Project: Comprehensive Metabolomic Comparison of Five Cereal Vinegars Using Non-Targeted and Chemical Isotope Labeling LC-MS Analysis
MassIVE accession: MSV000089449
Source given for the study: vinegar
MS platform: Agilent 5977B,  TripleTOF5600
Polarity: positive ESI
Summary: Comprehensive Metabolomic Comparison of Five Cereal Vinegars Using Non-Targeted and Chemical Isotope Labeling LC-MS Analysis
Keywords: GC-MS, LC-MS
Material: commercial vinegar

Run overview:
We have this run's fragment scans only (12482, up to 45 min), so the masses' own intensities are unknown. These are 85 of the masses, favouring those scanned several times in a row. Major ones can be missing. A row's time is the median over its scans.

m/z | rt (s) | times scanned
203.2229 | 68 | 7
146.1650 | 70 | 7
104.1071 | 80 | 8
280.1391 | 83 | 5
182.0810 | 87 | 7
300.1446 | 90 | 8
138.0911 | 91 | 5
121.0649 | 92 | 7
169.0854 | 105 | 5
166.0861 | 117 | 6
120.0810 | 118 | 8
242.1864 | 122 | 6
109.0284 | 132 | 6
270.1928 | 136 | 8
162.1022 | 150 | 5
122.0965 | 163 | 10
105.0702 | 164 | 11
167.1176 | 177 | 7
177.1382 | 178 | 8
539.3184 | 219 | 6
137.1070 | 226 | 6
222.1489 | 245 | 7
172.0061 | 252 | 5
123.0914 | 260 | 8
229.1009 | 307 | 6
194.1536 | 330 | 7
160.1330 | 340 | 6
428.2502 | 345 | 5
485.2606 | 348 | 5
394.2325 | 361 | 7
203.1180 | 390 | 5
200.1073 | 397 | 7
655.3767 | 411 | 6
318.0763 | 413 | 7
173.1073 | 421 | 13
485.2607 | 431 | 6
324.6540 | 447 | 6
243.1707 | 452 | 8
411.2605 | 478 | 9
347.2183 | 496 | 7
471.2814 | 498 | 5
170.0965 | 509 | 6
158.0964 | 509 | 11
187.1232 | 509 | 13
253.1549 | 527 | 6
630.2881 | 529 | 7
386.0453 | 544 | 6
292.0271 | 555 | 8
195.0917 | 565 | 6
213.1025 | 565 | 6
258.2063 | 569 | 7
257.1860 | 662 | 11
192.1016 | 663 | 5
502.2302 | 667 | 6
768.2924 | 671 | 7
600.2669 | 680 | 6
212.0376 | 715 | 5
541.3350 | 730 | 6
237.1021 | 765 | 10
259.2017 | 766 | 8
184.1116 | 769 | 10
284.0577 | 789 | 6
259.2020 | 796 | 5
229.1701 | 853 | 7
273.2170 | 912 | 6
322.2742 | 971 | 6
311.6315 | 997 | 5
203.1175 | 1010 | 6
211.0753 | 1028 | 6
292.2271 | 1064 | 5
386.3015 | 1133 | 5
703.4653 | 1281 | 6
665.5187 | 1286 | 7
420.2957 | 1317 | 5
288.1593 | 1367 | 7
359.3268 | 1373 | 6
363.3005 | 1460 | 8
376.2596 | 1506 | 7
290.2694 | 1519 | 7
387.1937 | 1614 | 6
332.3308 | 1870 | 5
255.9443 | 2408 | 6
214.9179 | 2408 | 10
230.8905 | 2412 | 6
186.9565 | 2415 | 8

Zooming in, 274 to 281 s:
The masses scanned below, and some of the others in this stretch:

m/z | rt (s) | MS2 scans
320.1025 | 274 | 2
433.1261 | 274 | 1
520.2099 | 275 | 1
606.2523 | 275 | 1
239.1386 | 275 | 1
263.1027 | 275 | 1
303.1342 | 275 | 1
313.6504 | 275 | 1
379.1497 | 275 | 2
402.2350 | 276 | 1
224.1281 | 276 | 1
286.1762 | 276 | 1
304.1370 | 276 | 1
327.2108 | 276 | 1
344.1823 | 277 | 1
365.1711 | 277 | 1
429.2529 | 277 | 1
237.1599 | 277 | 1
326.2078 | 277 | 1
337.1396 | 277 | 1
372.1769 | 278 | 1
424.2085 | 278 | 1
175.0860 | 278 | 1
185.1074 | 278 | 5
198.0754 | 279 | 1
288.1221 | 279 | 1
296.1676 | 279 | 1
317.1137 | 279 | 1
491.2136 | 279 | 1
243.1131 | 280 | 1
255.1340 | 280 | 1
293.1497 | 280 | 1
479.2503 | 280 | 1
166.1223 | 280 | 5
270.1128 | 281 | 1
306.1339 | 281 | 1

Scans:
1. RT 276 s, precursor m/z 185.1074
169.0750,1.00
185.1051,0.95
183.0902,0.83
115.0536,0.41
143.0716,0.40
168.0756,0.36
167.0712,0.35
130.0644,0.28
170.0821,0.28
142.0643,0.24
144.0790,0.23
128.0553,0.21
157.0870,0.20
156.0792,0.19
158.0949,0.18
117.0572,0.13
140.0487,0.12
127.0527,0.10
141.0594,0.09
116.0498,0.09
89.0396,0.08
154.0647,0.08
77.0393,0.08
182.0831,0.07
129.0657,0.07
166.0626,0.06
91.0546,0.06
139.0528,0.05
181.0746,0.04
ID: Small ions: 157.0870 C8H13O3+, 143.0716 C7H11O3+, 116.0498 C8H6N+, 91.0546 C7H7+, 89.0396 C7H5+, 77.0393 C6H5+.

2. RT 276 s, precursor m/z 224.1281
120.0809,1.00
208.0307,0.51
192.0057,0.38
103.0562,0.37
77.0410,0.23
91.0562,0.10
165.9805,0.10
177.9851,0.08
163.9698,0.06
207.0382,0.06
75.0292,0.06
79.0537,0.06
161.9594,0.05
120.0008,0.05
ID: The ion is C12H18NO3+. Some main peaks are unassigned, so the spectrum may be mixed.

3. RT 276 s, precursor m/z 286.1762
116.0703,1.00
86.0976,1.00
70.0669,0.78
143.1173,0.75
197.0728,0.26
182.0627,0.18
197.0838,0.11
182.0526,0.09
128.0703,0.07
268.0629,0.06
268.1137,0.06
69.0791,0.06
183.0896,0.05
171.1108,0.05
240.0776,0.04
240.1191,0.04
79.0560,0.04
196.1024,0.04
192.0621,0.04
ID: Likely formula C13H23N3O4 ([M+H]+, ion C13H24N3O4+). Likely class: Carboxylic acids and derivatives. A better scan would help confirm this.
Ranked candidates for C13H23N3O4 [M+H]+:
0.46 Ala-Val-Pro, CC(N)C(=O)NC(C(=O)N1CCCC1C(=O)O)C(C)C
0.04 Val-Ala-Pro, CC(NC(=O)C(N)C(C)C)C(=O)N1CCCC1C(=O)O
0.03 CC(C)CC(N)C(=O)NCC(=O)N1CCCC1C(=O)O
0.47 none of these
Peak formulas, by exact mass:
86.0976 = C5H12N+
116.0703 = C5H10NO2+
128.0703 = C6H10NO2+
143.1173 = C7H15N2O+

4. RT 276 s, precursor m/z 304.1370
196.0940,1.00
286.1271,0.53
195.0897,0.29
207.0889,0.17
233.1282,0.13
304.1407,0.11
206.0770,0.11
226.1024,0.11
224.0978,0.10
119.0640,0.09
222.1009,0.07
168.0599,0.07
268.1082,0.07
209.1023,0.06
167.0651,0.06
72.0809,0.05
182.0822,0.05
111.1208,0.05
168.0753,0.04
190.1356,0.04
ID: The ion is C16H19N2O4+. The selected precursor is its M+1 isotope peak.

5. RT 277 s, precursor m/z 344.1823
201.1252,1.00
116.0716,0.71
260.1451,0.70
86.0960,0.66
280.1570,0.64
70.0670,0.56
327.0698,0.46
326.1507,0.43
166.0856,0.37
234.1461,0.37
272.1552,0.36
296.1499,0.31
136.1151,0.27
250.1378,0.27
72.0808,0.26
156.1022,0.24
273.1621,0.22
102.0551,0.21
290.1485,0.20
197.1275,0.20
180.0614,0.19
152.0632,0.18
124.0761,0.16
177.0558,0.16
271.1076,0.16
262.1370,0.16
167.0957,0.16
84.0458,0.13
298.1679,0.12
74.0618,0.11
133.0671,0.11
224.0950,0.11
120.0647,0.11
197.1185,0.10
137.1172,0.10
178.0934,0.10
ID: Tentative composition C15H26N3O6+. A better scan would help confirm this.
Peak formulas, by exact mass:
72.0808 = C4H10N+
86.0960 = C5H12N+
102.0551 = C4H8NO2+
116.0716 = C5H10NO2+
124.0761 = C7H10NO+
152.0632 = C12H8+•
156.1022 = C8H14NO2+
166.0856 = C9H12NO2+
167.0957 = C9H13NO2+•
177.0558 = C10H9O3+
180.0614 = C4H10N3O5+
197.1185 = C11H17O3+
201.1252 = C9H17N2O3+
224.0950 = C14H12N2O+•
234.1461 = C9H20N3O4+
271.1076 = C12H17NO6+•

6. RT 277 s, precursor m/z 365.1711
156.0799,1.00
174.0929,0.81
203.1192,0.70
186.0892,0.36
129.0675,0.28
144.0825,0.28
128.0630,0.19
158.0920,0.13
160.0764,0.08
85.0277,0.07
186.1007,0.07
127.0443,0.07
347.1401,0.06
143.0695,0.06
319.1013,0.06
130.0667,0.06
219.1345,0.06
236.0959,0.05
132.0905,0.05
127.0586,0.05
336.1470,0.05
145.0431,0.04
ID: Likely formula C18H24N2O6 ([M+H]+, ion C18H25N2O6+).
Peak formulas, by exact mass:
85.0277 = C4H5O2+
128.0630 = C10H8+•
143.0695 = C7H11O3+
160.0764 = C10H10NO+
174.0929 = C11H12NO+
203.1192 = C12H15N2O+
219.1345 = C9H19N2O4+
336.1470 = C17H22NO6+ (CH3N lost)

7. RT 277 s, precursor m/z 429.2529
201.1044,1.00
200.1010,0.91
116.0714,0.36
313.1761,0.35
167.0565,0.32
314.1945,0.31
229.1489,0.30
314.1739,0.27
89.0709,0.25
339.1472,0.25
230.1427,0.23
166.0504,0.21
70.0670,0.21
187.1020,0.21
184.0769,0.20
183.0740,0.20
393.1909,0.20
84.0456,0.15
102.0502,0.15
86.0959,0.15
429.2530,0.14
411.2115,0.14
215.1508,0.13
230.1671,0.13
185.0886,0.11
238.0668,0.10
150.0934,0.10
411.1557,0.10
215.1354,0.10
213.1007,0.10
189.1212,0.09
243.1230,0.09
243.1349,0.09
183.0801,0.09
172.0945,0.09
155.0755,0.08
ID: Small ions: 116.0714 C5H10NO2+, 89.0709 C3H9N2O+, 86.0959 C5H12N+, 84.0456 C4H6NO+. Often a marker: 84.0456 (glutamate or glutamine fragment); isomers are possible.

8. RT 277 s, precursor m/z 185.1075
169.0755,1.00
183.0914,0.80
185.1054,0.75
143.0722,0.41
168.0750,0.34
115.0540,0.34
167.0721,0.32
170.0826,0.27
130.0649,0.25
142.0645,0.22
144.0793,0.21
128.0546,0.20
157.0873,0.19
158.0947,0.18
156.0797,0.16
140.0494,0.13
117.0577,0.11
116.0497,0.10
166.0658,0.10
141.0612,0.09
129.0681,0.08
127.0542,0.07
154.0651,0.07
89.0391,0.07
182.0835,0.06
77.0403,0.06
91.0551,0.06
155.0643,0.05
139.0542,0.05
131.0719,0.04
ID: Neutral losses: C2H7N to 140.0494. Small ions: 157.0873 C8H13O3+, 130.0649 C9H8N+, 127.0542 C10H7+, 116.0497 C8H6N+, 115.0540 C9H7+, 91.0551 C7H7+, 89.0391 C7H5+. Often a marker: 130.0649 (indole methylene); isomers are possible.

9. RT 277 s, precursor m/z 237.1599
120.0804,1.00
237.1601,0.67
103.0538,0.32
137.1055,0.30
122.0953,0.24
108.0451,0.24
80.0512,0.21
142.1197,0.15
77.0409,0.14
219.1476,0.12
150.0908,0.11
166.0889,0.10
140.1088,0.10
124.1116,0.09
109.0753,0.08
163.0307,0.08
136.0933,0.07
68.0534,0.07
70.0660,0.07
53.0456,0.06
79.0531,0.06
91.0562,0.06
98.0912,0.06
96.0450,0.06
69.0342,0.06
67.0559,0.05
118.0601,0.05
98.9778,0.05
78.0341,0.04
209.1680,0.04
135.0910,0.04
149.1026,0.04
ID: Likely formula C13H20N2O2 ([M+H]+, ion C13H21N2O2+).
Peak formulas, by exact mass:
69.0342 = C4H5O+
70.0660 = C4H8N+
78.0341 = C5H4N+
96.0450 = C5H6NO+
103.0538 = C8H7+
108.0451 = C6H6NO+
109.0753 = C6H9N2+
120.0804 = C8H10N+
124.1116 = C8H14N+
135.0910 = C8H11N2+
150.0908 = C9H12NO+ (C4H9NO lost)
237.1601 = C13H21N2O2+ precursor

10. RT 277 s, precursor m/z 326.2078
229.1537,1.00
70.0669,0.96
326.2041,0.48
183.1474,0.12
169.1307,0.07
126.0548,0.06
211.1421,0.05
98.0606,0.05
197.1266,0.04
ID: Tentative composition C16H28N3O4+. This spectrum alone may not be enough to confirm it.

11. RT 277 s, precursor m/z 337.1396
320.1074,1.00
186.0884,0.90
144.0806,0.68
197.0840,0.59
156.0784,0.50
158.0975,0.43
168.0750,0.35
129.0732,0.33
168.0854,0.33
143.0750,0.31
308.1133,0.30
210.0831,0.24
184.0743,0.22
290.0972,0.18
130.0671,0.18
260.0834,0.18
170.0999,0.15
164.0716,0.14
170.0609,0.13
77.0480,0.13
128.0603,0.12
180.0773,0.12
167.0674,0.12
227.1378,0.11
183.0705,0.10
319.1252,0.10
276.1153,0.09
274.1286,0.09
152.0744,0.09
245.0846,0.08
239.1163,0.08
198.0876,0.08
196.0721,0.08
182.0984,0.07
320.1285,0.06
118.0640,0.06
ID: Small ions: 158.0975 C11H12N+, 144.0806 C10H10N+.

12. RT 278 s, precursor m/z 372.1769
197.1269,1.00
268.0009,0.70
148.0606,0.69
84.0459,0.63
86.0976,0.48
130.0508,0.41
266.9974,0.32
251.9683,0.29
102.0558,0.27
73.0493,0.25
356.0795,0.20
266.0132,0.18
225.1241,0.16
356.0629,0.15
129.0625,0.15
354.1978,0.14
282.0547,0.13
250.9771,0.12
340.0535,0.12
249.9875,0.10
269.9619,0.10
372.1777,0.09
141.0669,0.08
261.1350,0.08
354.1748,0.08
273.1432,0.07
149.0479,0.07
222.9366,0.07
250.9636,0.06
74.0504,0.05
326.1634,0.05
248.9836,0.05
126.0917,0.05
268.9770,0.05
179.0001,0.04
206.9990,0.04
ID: Likely formula C16H25N3O7 ([M+H]+, ion C16H26N3O7+).

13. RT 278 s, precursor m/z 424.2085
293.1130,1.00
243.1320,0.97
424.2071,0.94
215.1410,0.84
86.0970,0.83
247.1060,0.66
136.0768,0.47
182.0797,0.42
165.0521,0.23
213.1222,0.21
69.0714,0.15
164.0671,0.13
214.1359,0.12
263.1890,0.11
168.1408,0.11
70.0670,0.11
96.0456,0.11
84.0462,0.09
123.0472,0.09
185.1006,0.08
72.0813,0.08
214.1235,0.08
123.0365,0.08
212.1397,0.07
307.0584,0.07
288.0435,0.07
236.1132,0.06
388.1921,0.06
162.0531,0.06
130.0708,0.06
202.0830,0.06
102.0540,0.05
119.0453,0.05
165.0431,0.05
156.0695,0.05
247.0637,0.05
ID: Tentatively Ile-Glu-Tyr, CCC(C)C(N)C(=O)NC(CCC(=O)O)C(=O)NC(Cc1ccc(O)cc1)C(=O)O or a related isomer (C20H29N3O7, [M+H]+).
Peak formulas, by exact mass:
72.0813 = C4H10N+
86.0970 = C5H12N+
96.0456 = C5H6NO+
119.0453 = C3H7N2O3+
136.0768 = C8H10NO+
164.0671 = C4H10N3O4+
165.0521 = C4H9N2O5+
202.0830 = C7H12N3O4+
212.1397 = C10H18N3O2+
215.1410 = C10H19N2O3+
236.1132 = C9H18NO6+
263.1890 = C16H25NO2+•
293.1130 = C14H17N2O5+
424.2071 = C20H30N3O7+ precursor

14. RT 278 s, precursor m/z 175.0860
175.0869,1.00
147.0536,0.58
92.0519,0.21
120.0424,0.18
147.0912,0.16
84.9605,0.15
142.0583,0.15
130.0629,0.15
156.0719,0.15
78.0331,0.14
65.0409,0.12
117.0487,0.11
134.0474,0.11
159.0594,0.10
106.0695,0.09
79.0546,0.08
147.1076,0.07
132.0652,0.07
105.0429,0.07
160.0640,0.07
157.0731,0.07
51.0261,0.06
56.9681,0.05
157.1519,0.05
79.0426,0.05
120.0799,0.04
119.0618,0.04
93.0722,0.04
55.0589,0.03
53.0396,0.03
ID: Tentative composition C10H11N2O+. Some main peaks are unassigned, so the spectrum may be mixed.

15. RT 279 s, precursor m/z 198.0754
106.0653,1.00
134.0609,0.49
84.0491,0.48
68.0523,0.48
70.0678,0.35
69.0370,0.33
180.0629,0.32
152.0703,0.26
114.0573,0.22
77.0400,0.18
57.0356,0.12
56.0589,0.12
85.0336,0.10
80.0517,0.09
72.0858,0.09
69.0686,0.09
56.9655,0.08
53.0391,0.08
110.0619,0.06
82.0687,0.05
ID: Tentative composition C9H12NO4+. This spectrum alone may not be enough to confirm it.

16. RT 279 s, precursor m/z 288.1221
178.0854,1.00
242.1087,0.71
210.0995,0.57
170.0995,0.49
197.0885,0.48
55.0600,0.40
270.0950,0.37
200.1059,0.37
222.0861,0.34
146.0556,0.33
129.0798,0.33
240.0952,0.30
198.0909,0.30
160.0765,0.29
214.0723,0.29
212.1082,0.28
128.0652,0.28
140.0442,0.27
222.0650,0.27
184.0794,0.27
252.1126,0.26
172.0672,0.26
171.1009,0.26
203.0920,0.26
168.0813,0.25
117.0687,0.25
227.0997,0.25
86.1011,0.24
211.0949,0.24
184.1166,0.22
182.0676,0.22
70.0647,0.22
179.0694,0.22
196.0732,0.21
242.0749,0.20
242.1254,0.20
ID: Small ions: 70.0647 C4H8N+. Often a marker: 70.0647 (proline immonium); isomers are possible.

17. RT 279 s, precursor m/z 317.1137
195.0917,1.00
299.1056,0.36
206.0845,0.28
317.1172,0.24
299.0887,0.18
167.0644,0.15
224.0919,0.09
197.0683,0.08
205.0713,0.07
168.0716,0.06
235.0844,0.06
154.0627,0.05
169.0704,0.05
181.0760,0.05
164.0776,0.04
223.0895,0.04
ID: Likely formula C16H16N2O5 ([M+H]+, ion C16H17N2O5+).
Peak formulas, by exact mass:
181.0760 = C12H9N2+
195.0917 = C13H11N2+
206.0845 = C14H10N2+•
224.0919 = C11H14NO4+ (C5H3NO lost)
299.1056 = C16H15N2O4+ (H2O lost)
317.1172 = C16H17N2O5+ precursor

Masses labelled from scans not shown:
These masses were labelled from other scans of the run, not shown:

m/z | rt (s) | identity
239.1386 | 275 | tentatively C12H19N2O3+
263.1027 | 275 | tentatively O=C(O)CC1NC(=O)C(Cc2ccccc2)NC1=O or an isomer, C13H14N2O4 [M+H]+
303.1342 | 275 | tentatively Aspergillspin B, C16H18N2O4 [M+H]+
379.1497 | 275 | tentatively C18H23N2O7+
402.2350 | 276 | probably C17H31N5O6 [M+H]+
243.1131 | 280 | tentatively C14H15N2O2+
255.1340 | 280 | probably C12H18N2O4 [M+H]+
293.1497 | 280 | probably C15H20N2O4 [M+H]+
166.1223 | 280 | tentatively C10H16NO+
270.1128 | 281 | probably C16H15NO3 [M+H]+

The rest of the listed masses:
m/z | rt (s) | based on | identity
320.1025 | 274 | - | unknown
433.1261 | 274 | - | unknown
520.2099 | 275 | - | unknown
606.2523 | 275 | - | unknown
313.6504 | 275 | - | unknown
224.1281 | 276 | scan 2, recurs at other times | probably C12H18NO3+ (the spectrum may be mixed) (perhaps background, or a peak's tail)
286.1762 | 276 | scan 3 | probably C13H23N3O4 [M+H]+
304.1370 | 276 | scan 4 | perhaps an isotope peak of C16H19N2O4+
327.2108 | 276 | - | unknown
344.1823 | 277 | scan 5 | tentatively C15H26N3O6+
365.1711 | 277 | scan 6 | probably C18H24N2O6 [M+H]+
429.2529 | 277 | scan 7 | unknown
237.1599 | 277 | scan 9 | probably C13H20N2O2 [M+H]+
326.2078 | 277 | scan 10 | tentatively C16H28N3O4+
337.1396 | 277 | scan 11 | unknown
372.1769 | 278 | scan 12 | probably C16H25N3O7 [M+H]+
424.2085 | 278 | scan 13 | tentatively Ile-Glu-Tyr or an isomer, C20H29N3O7 [M+H]+
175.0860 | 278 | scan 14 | tentatively C10H11N2O+ (the spectrum may be mixed)
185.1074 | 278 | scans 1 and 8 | unknown
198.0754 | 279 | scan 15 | tentatively C9H12NO4+
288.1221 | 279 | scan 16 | unknown
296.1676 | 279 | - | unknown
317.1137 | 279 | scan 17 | probably C16H16N2O5 [M+H]+
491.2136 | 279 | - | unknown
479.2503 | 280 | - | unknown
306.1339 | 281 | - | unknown